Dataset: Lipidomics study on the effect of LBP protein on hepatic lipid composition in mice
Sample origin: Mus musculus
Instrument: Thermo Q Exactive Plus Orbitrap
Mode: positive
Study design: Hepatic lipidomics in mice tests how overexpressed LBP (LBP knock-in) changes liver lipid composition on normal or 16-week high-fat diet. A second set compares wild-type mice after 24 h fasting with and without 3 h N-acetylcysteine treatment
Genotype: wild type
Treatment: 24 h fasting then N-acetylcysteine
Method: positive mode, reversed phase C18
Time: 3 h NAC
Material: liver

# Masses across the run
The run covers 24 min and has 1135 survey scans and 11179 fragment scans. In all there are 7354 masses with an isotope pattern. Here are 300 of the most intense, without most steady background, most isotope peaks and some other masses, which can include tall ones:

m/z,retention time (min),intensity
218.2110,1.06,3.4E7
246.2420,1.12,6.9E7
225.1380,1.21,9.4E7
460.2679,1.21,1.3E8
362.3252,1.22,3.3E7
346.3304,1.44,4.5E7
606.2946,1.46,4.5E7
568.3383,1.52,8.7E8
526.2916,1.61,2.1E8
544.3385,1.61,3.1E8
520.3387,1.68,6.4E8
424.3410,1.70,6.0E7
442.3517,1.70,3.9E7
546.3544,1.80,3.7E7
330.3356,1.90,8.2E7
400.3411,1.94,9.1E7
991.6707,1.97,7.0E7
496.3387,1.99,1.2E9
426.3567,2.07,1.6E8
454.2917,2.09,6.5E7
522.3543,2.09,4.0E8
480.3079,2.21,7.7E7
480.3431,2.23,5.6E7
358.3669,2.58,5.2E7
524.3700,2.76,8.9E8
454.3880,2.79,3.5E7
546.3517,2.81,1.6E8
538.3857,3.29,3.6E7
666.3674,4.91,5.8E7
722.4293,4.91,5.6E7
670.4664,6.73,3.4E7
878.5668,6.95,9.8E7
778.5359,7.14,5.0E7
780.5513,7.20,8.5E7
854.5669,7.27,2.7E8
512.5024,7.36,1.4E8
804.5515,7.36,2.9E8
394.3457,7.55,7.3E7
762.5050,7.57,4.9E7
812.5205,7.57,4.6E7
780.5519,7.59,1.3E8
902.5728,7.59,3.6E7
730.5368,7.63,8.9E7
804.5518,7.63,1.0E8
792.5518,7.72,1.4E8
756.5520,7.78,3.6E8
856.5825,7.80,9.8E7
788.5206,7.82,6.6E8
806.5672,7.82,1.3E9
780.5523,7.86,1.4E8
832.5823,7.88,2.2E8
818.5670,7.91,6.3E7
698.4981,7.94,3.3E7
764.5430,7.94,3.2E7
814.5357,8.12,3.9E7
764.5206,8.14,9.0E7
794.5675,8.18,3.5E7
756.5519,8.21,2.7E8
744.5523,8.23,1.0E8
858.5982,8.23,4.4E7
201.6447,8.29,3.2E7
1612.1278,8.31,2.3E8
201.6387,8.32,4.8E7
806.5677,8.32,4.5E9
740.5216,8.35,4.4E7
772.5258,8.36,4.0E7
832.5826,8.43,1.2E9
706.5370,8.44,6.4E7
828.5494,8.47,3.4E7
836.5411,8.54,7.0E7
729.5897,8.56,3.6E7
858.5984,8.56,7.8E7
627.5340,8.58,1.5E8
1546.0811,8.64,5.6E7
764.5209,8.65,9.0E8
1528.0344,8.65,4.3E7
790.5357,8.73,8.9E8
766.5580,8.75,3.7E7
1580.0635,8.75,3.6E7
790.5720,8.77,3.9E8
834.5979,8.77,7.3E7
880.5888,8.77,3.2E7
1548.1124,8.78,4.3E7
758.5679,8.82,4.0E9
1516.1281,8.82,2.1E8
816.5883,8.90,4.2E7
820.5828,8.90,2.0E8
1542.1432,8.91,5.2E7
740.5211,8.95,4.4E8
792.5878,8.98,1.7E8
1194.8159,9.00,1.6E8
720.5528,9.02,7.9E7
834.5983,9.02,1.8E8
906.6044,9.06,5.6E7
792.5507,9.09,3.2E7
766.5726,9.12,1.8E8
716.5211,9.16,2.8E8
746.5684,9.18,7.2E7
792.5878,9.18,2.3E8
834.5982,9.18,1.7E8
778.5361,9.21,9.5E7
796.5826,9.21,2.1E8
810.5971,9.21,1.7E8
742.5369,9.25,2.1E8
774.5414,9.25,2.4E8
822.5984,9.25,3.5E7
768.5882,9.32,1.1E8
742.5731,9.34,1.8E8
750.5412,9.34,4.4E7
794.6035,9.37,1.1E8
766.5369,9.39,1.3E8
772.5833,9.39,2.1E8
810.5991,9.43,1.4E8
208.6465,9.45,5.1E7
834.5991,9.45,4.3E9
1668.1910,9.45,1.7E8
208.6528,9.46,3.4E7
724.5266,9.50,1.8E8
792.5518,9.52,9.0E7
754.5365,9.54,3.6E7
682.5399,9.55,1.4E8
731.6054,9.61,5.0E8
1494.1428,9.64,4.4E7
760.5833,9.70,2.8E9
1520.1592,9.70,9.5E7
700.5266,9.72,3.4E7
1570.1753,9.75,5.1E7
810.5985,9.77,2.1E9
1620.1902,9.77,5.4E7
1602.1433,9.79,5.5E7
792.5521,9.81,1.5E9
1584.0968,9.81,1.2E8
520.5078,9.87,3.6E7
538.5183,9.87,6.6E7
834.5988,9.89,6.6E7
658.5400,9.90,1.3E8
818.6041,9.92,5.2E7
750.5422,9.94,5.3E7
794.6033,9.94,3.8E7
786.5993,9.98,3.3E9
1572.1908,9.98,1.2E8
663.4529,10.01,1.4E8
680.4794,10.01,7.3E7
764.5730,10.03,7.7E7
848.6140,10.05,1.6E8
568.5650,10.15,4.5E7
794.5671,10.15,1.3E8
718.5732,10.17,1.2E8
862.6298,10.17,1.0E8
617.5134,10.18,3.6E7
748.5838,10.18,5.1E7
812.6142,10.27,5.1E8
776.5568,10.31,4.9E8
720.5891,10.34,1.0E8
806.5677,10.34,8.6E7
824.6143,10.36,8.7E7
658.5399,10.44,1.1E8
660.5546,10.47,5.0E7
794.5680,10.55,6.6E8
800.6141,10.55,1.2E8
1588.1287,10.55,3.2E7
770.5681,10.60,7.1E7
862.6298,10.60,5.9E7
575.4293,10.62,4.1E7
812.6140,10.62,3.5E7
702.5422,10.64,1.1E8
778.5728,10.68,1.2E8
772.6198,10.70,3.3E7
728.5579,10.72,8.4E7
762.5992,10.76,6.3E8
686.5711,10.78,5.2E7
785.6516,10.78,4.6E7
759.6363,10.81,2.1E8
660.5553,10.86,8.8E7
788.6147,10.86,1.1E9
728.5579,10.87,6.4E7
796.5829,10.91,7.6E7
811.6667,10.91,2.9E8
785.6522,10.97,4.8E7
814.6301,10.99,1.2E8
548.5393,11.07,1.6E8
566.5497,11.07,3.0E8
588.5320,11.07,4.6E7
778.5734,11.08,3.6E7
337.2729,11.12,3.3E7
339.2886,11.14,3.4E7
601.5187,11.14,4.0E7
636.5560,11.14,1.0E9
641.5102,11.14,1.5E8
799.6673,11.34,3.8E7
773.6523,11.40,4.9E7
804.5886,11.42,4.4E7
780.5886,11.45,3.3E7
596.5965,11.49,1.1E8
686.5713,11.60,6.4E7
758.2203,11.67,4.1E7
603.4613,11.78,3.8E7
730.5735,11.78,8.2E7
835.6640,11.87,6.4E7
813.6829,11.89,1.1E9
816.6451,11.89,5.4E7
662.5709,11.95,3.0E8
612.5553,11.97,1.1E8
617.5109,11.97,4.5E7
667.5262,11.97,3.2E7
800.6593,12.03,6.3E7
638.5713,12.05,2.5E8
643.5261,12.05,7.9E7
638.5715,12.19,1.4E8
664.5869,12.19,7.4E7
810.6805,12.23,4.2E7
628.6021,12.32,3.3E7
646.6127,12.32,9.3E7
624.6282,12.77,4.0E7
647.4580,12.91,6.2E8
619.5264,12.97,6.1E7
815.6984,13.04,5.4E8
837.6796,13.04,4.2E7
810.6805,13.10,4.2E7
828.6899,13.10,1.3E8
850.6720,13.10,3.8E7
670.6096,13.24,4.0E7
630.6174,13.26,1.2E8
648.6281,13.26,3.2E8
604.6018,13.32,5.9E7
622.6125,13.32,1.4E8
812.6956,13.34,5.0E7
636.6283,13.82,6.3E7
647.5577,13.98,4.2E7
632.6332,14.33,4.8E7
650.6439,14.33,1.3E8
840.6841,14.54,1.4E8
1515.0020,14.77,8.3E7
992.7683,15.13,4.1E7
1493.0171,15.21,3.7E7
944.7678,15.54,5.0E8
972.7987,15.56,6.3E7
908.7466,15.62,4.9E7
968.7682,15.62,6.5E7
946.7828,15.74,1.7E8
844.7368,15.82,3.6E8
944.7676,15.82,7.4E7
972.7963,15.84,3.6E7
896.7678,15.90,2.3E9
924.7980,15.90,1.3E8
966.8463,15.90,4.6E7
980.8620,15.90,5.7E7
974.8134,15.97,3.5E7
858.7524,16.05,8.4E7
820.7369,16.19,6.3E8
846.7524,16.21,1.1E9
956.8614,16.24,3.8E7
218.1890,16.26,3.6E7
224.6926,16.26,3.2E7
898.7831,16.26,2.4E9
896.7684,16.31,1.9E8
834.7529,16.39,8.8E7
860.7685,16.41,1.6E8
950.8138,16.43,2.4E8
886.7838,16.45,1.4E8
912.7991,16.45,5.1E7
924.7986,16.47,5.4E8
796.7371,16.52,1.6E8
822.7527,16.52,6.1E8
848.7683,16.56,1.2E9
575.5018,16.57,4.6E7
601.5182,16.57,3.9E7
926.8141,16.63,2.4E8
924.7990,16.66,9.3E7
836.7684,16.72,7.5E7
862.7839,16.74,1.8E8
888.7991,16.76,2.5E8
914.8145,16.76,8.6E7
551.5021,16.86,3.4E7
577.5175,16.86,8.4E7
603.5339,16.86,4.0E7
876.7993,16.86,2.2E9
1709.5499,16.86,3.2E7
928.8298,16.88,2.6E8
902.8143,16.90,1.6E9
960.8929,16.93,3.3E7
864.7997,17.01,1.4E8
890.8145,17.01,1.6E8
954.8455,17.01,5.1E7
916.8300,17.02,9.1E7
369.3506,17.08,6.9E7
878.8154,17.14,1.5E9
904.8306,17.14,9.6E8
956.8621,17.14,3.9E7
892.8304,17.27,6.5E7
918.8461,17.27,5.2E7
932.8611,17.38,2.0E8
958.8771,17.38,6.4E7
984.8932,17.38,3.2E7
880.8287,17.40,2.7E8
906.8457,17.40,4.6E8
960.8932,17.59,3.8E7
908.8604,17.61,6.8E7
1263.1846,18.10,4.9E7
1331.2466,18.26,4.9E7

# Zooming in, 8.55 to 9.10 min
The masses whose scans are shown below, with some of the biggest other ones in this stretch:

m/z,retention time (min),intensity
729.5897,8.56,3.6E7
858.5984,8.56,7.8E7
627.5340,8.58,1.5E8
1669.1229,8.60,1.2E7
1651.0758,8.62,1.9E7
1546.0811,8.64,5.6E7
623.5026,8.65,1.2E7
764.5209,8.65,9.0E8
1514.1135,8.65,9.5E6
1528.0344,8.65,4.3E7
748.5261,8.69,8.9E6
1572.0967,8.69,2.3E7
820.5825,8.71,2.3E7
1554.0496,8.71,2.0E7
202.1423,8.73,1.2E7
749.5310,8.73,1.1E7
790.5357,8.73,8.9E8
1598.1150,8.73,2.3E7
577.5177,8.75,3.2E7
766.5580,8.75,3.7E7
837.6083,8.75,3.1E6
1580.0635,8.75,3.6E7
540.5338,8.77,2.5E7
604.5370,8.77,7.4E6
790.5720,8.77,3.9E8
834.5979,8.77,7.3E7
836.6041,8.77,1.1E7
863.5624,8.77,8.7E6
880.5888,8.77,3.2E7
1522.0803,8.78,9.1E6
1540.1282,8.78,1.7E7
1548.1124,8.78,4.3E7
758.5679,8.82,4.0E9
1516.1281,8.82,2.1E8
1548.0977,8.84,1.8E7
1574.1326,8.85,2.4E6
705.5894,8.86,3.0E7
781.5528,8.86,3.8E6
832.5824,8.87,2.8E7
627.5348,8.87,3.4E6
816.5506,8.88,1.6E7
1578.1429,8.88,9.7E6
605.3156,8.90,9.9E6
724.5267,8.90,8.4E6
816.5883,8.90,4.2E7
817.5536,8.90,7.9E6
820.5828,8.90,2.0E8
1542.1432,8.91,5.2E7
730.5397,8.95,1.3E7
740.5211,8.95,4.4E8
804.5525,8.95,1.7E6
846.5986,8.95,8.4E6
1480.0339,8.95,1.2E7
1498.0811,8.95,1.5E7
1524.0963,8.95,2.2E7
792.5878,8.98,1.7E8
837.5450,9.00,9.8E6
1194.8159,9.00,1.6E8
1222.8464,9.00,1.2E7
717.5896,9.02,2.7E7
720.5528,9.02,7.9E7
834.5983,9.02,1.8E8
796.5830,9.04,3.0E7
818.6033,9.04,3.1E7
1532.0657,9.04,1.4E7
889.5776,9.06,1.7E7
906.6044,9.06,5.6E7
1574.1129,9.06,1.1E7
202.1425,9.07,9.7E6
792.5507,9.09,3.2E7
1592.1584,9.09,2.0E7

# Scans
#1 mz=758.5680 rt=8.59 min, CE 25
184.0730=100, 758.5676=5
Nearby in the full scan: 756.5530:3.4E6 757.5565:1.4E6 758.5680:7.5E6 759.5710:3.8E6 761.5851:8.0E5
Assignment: [M+H]+ of PC 34:2, C42H80NO8P. (p = 0.99).
Peaks:
m/z 758.5676 C42H81NO8P+ (precursor)
m/z 184.0730 C5H15NO4P+

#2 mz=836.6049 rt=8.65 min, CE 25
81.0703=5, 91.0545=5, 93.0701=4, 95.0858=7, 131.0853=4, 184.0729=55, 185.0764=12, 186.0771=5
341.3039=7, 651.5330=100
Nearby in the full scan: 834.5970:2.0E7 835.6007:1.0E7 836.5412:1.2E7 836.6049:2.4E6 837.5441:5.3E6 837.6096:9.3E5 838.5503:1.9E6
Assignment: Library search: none. No formula scored well. Fragments with one fitting formula: 95.0858 C7H11+, 81.0703 C6H9+. The spectrum may be mixed.

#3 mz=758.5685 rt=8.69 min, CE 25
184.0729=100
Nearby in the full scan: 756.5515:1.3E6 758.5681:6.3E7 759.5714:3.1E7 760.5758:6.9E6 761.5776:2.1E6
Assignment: [M+H]+ of PC 34:2, C42H80NO8P. (p = 0.99).
Peaks:
m/z 184.0729 C5H15NO4P+

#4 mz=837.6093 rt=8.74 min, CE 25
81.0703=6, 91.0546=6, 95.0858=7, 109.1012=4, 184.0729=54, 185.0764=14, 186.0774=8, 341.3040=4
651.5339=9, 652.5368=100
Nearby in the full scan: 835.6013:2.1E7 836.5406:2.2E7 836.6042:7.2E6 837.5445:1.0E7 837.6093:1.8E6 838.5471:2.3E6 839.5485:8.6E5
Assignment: Best ion formula, uncertain: C47H86N2O8P+. Another ion of the same compound would help confirm this. (p = 0.83) The spectrum may be mixed.
Peaks:
m/z 184.0729 C5H15NO4P+
m/z 109.1012 C8H13+
m/z 95.0858 C7H11+
m/z 91.0546 C7H7+
m/z 81.0703 C6H9+

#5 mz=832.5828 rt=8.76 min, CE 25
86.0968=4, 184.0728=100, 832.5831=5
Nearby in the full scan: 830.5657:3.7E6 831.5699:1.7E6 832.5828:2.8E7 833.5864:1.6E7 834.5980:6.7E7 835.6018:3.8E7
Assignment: Likely formula C48H82NO8P ([M+H]+, ion C48H83NO8P+). (p = 0.99). Class: Glycerophospholipids.
Peaks:
m/z 832.5831 C48H83NO8P+ (precursor)
m/z 184.0728 C5H15NO4P+
m/z 86.0968 C5H12N+

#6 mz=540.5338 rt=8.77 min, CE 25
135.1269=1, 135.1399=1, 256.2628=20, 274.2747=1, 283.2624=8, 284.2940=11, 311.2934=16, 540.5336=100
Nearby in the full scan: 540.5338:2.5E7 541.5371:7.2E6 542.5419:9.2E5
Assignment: Ion formula C34H70NO3+; adduct and structure open.

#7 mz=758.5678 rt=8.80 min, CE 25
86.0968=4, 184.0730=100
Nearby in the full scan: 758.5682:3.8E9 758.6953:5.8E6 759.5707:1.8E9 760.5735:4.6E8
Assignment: [M+H]+ of PC 34:2, C42H80NO8P. (p = 0.99).
Peaks:
m/z 184.0730 C5H15NO4P+
m/z 86.0968 C5H12N+

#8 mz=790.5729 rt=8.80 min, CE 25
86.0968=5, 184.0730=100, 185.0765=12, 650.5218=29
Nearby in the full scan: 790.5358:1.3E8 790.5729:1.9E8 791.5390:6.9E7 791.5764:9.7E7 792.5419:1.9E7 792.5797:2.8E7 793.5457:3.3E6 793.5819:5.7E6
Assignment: Level 3: PC O-38:7 | C46H80NO7P | [M+H]+. Sum composition; the individual chains are not resolved.
Peaks:
m/z 184.0730 C5H15NO4P+
m/z 86.0968 C5H12N+

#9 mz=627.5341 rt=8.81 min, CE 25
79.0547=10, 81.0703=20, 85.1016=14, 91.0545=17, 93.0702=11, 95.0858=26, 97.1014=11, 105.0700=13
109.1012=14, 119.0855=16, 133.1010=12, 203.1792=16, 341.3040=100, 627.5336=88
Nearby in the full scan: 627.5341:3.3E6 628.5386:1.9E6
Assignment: Ion formula C41H71O4+; adduct and structure open. (p = 0.96).
Peaks:
m/z 627.5336 C41H71O4+ (precursor)
m/z 203.1792 C15H23+
m/z 133.1010 C10H13+
m/z 119.0855 C9H11+
m/z 109.1012 C8H13+
m/z 105.0700 C8H9+
m/z 97.1014 C7H13+
m/z 95.0858 C7H11+
m/z 93.0702 C7H9+
m/z 91.0545 C7H7+
m/z 85.1016 C6H13+
m/z 81.0703 C6H9+
m/z 79.0547 C6H7+

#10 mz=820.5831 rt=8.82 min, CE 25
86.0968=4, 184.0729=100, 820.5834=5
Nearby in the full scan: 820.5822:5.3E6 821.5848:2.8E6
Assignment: Likely formula C47H82NO8P ([M+H]+, ion C47H83NO8P+). (p = 0.96).
Peaks:
m/z 820.5834 C47H83NO8P+ (precursor)
m/z 184.0729 C5H15NO4P+
m/z 86.0968 C5H12N+

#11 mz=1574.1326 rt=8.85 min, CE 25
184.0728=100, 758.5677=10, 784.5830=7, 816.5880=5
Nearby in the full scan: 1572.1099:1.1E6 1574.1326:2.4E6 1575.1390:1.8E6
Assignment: Tentatively the lipid PC 34:1;O (C42H82NO9P, [2M+Na]+). Another ion of the same compound would help confirm this. (p = 0.68)

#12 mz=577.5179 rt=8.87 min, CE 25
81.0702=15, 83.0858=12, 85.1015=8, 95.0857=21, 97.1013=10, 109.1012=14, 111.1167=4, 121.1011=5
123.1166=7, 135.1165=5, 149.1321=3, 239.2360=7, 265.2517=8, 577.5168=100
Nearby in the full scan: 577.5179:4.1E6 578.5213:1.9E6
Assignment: Ion formula C37H69O4+; adduct and structure open. (p = 1.00). Class: Glycerolipids.
Peaks:
m/z 577.5168 C37H69O4+ (precursor)
m/z 149.1321 C11H17+
m/z 135.1165 C10H15+
m/z 123.1166 C9H15+
m/z 121.1011 C9H13+
m/z 111.1167 C8H15+
m/z 109.1012 C8H13+
m/z 97.1013 C7H13+
m/z 95.0857 C7H11+
m/z 85.1015 C6H13+
m/z 83.0858 C6H11+
m/z 81.0702 C6H9+

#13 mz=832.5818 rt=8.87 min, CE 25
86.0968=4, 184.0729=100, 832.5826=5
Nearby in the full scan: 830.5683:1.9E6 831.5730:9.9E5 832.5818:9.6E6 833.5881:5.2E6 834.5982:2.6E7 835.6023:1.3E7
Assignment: Likely formula C48H82NO8P ([M+H]+, ion C48H83NO8P+). (p = 0.99). Class: Glycerophospholipids.
Peaks:
m/z 832.5826 C48H83NO8P+ (precursor)
m/z 184.0729 C5H15NO4P+
m/z 86.0968 C5H12N+

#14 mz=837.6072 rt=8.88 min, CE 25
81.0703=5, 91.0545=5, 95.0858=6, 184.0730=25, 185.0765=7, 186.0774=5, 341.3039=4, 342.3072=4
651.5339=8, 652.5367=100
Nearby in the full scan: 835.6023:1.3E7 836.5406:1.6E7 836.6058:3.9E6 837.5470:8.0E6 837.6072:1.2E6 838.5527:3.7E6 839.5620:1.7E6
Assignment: Best ion formula, uncertain: C47H86N2O8P+. Another ion of the same compound would help confirm this. (p = 0.75) The spectrum may be mixed.
Peaks:
m/z 184.0730 C5H15NO4P+
m/z 95.0858 C7H11+
m/z 91.0545 C7H7+
m/z 81.0703 C6H9+

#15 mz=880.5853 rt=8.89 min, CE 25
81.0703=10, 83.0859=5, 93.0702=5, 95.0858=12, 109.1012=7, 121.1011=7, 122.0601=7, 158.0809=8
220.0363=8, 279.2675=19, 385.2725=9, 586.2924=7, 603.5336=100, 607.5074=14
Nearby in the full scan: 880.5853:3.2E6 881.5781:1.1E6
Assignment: Tentatively the lipid PC 42:8 (C50H84NO8P, [M+Na]+). Another ion of the same compound would help confirm this. (p = 0.63).
Peaks:
m/z 158.0809 C7H12NO3+
m/z 122.0601 C7H8NO+
m/z 121.1011 C9H13+
m/z 109.1012 C8H13+
m/z 95.0858 C7H11+
m/z 93.0702 C7H9+
m/z 83.0859 C6H11+
m/z 81.0703 C6H9+

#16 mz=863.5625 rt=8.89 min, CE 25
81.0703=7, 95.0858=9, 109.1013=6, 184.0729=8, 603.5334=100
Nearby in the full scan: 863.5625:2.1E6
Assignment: Tentatively the lipid PI 36:2 (C45H83O13P, [M+H]+). (p = 0.57).
Peaks:
m/z 603.5334 C39H71O4+
m/z 109.1013 C8H13+
m/z 95.0858 C7H11+
m/z 81.0703 C6H9+

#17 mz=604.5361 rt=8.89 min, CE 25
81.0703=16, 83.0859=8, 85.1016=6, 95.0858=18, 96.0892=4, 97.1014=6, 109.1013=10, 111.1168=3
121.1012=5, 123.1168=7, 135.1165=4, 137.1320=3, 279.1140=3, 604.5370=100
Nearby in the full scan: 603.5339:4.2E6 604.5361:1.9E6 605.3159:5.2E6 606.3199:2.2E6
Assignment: Best ion formula, uncertain: C39H71O4+.

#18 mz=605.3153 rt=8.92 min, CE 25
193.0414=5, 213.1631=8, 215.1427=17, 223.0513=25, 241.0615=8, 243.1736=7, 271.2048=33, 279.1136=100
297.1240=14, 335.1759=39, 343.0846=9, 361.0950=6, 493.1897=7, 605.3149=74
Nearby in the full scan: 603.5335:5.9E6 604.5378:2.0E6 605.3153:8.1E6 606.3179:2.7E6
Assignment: C33H50O6P2, seen as [M+H]+. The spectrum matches Bis (2,4-di-tert-butylphenyl) pentaerythritol diphosphite, CC(C)(C)c1ccc(OP2OCC3(CO2)COP(Oc2ccc(C(C)(C)C)cc2C(C)(C)C)OC3)c(C(C)(C)C)c1 (MSI level 2).
Peaks:
m/z 605.3149 C33H51O6P2+ (precursor)
m/z 335.1759 C12H33O6P2+
m/z 279.1136 C8H25O6P2+
m/z 223.0513 C11H12O3P+
m/z 215.1427 C15H19O+

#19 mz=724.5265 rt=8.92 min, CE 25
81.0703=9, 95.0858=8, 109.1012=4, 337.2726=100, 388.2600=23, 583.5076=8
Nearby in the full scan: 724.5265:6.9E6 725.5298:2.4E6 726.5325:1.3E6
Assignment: Ion formula C41H75NO7P+; adduct and structure open.

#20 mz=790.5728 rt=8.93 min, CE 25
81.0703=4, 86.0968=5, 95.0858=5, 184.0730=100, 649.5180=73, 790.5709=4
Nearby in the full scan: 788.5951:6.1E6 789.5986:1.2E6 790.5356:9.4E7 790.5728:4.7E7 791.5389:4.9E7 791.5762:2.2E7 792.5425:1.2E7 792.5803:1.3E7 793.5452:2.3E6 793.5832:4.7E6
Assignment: Likely the lipid PC O-38:7 (C46H80NO7P, [M+H]+). A better scan would help confirm this. (p = 0.88) The spectrum may be mixed.
Peaks:
m/z 790.5709 C46H81NO7P+ (precursor)
m/z 184.0730 C5H15NO4P+
m/z 95.0858 C7H11+
m/z 86.0968 C5H12N+
m/z 81.0703 C6H9+

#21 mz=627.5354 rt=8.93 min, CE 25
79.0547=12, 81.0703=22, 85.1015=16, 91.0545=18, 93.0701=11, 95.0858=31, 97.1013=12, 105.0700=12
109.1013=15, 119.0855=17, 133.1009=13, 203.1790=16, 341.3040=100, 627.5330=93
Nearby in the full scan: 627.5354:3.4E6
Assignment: Ion formula C41H71O4+; adduct and structure open. (p = 0.96).
Peaks:
m/z 627.5330 C41H71O4+ (precursor)
m/z 203.1790 C15H23+
m/z 133.1009 C10H13+
m/z 119.0855 C9H11+
m/z 109.1013 C8H13+
m/z 105.0700 C8H9+
m/z 97.1013 C7H13+
m/z 95.0858 C7H11+
m/z 93.0701 C7H9+
m/z 91.0545 C7H7+
m/z 85.1015 C6H13+
m/z 81.0703 C6H9+
m/z 79.0547 C6H7+

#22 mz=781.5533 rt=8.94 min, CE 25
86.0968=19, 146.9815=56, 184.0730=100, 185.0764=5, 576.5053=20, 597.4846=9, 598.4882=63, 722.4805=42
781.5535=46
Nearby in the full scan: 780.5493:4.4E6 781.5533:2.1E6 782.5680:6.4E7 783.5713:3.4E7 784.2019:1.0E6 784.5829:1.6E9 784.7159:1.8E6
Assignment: [M+H]+ of PC 36:5, C44H78NO8P. What was isolated is the M+1 isotope of that ion. (p = 0.93)

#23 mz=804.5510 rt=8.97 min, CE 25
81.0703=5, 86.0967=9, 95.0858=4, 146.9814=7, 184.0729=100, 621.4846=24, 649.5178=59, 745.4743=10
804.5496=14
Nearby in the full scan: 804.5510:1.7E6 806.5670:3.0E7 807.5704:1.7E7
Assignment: Ion formula C44H80NNaO8P+; adduct and structure open. (p = 0.97). Class: Glycerophospholipids. A better scan would help confirm this.
Peaks:
m/z 804.5496 C44H80NNaO8P+ (precursor)
m/z 146.9814 C2H5NaO4P+
m/z 95.0858 C7H11+
m/z 86.0967 C5H12N+
m/z 81.0703 C6H9+

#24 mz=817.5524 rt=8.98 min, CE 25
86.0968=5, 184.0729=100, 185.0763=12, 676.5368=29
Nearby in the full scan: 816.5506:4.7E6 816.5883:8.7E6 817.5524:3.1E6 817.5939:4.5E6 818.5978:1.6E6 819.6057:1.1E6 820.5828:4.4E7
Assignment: Best ion formula, uncertain: C47H79NO8P+. What was isolated is the M+1 isotope of that ion. (p = 0.81) The spectrum may be mixed.

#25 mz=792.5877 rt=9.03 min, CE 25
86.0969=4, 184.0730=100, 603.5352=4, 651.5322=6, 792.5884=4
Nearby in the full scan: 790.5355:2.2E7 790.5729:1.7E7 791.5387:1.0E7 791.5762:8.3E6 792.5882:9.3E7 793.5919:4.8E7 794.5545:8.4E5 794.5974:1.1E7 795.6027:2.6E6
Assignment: ether phosphatidylcholine; PC O-38:6; C46H82NO7P; [M+H]+. Only the total of carbons and double bonds is known.
Peaks:
m/z 792.5884 C46H83NO7P+ (precursor)
m/z 651.5322 C36H76O7P+
m/z 603.5352 C39H71O4+
m/z 184.0730 C5H15NO4P+
m/z 86.0969 C5H12N+

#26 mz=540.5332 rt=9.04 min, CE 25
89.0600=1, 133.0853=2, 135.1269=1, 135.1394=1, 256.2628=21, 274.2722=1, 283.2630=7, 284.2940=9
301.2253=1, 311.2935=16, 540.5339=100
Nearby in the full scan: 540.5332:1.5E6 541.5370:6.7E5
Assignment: Ion formula C34H70NO3+; adduct and structure open.

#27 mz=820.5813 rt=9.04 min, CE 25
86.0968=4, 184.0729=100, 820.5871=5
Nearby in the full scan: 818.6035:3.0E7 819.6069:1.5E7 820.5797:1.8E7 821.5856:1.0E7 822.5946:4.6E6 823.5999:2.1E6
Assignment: Ion formula C47H83NO8P+; adduct and structure open. (p = 0.99).
Peaks:
m/z 820.5871 C47H83NO8P+ (precursor)
m/z 184.0729 C5H15NO4P+
m/z 86.0968 C5H12N+

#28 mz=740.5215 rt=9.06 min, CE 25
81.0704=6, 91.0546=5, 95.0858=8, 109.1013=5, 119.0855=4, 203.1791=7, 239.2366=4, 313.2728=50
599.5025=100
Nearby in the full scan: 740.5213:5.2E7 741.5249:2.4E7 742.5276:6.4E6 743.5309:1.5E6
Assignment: phosphatidylethanolamine; PE 36:4; C41H74NO8P; [M+H]+.
Peaks:
m/z 599.5025 C39H67O4+
m/z 239.2366 C16H31O+
m/z 203.1791 C15H23+
m/z 119.0855 C9H11+
m/z 109.1013 C8H13+
m/z 95.0858 C7H11+
m/z 91.0546 C7H7+
m/z 81.0704 C6H9+

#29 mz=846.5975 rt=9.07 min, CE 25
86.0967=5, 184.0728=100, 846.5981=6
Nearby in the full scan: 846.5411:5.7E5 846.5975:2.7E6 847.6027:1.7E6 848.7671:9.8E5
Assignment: Best ion formula, uncertain: C49H85NO8P+. (p = 0.82).
Peaks:
m/z 846.5981 C49H85NO8P+ (precursor)
m/z 184.0728 C5H15NO4P+
m/z 86.0967 C5H12N+

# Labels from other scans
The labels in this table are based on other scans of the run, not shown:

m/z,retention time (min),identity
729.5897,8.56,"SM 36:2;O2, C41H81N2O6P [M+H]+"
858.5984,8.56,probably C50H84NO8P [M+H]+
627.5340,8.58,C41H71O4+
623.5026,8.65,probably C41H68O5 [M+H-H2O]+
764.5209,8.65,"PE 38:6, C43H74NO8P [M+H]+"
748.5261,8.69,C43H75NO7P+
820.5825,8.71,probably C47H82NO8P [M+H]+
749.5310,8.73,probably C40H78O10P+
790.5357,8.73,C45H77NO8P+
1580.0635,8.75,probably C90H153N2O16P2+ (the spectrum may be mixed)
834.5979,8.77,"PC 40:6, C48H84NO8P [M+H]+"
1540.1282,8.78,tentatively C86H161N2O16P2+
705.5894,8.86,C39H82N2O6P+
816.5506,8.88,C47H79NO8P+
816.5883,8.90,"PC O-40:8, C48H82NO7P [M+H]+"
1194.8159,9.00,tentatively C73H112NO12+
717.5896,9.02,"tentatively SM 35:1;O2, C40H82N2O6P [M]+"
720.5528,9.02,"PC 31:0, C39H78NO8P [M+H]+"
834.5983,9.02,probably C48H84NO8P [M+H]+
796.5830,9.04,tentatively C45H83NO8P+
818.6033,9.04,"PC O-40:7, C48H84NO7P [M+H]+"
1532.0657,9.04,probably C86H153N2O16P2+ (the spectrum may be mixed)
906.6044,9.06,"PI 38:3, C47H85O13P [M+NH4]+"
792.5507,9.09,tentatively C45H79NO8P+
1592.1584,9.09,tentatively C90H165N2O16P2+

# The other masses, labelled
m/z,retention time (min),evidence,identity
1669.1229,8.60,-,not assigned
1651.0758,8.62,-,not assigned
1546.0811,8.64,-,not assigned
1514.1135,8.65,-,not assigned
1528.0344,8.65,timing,probably [2M+H]+ of the molecule that gives 764.5209 (PE 38:6)
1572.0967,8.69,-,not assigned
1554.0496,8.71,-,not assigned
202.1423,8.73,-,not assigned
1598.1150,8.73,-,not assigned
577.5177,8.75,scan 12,C37H69O4+
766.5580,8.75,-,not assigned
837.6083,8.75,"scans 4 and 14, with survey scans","probably an isotope peak of 834.5979, and not the ion that its scan alone suggests"
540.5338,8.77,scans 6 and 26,probably C34H70NO3+
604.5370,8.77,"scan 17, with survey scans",probably an isotope peak of 603.5338
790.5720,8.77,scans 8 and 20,"PC O-38:7, C46H80NO7P [M+H]+"
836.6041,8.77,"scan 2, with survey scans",probably an isotope peak of 834.5979
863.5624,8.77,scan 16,"tentatively PI 36:2, C45H83O13P [M+H]+"
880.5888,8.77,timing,probably [M+NH4]+ of the molecule that gives 863.5624 (tentatively PI 36:2)
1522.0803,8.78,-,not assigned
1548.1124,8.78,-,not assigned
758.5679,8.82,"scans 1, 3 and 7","PC 34:2, C42H80NO8P [M+H]+"
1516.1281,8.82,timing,probably [2M+H]+ of the molecule that gives 758.5679 (PC 34:2)
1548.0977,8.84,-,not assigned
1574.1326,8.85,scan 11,"tentatively PC 34:1;O, C42H82NO9P [2M+Na]+"
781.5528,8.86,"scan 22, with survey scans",probably an isotope peak of 780.5496
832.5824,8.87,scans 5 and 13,probably C48H82NO8P [M+H]+
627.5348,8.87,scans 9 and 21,C41H71O4+
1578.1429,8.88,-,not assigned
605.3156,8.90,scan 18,"putatively Bis (2,4-di-tert-butylphenyl) pentaerythritol diphosphite, C33H50O6P2 [M+H]+, usually a lab contaminant"
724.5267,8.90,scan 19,probably C41H75NO7P+
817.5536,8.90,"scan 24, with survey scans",probably an isotope peak of 816.5506
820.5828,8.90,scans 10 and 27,probably C47H82NO8P [M+H]+
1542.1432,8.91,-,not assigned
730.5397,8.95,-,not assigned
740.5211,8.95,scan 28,"PE 36:4, C41H74NO8P [M+H]+"
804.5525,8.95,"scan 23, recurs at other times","probably C44H80NNaO8P+ (perhaps background, or a peak's tail)"
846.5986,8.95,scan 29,tentatively C49H85NO8P+
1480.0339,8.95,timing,probably [2M+H]+ of the molecule that gives 740.5211 (PE 36:4)
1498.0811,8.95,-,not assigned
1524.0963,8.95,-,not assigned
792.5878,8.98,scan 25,"PC O-38:6, C46H82NO7P [M+H]+"
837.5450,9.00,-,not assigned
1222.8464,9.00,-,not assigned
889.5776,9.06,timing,probably [M+H]+ of the molecule that gives 906.6044 (PI 38:3)
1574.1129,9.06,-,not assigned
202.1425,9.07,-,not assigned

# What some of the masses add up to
- At 8.65 min, 2 masses probably come from one molecule, PE 38:6 (C43H74NO8P): 764.5209 [M+H]+ and 1528.0344 [2M+H]+.
- At 8.77 min, 2 masses probably come from one molecule, tentatively PI 36:2 (C45H83O13P): 863.5624 [M+H]+ and 880.5888 [M+NH4]+.
- At 8.82 min, 2 masses probably come from one molecule, PC 34:2 (C42H80NO8P): 758.5679 [M+H]+ and 1516.1281 [2M+H]+.
- At 8.95 min, 2 masses probably come from one molecule, PE 36:4 (C41H74NO8P): 740.5211 [M+H]+ and 1480.0339 [2M+H]+.
- At 9.06 min, 2 masses probably come from one molecule, PI 38:3 (C47H85O13P): 906.6044 [M+NH4]+ and 889.5776 [M+H]+.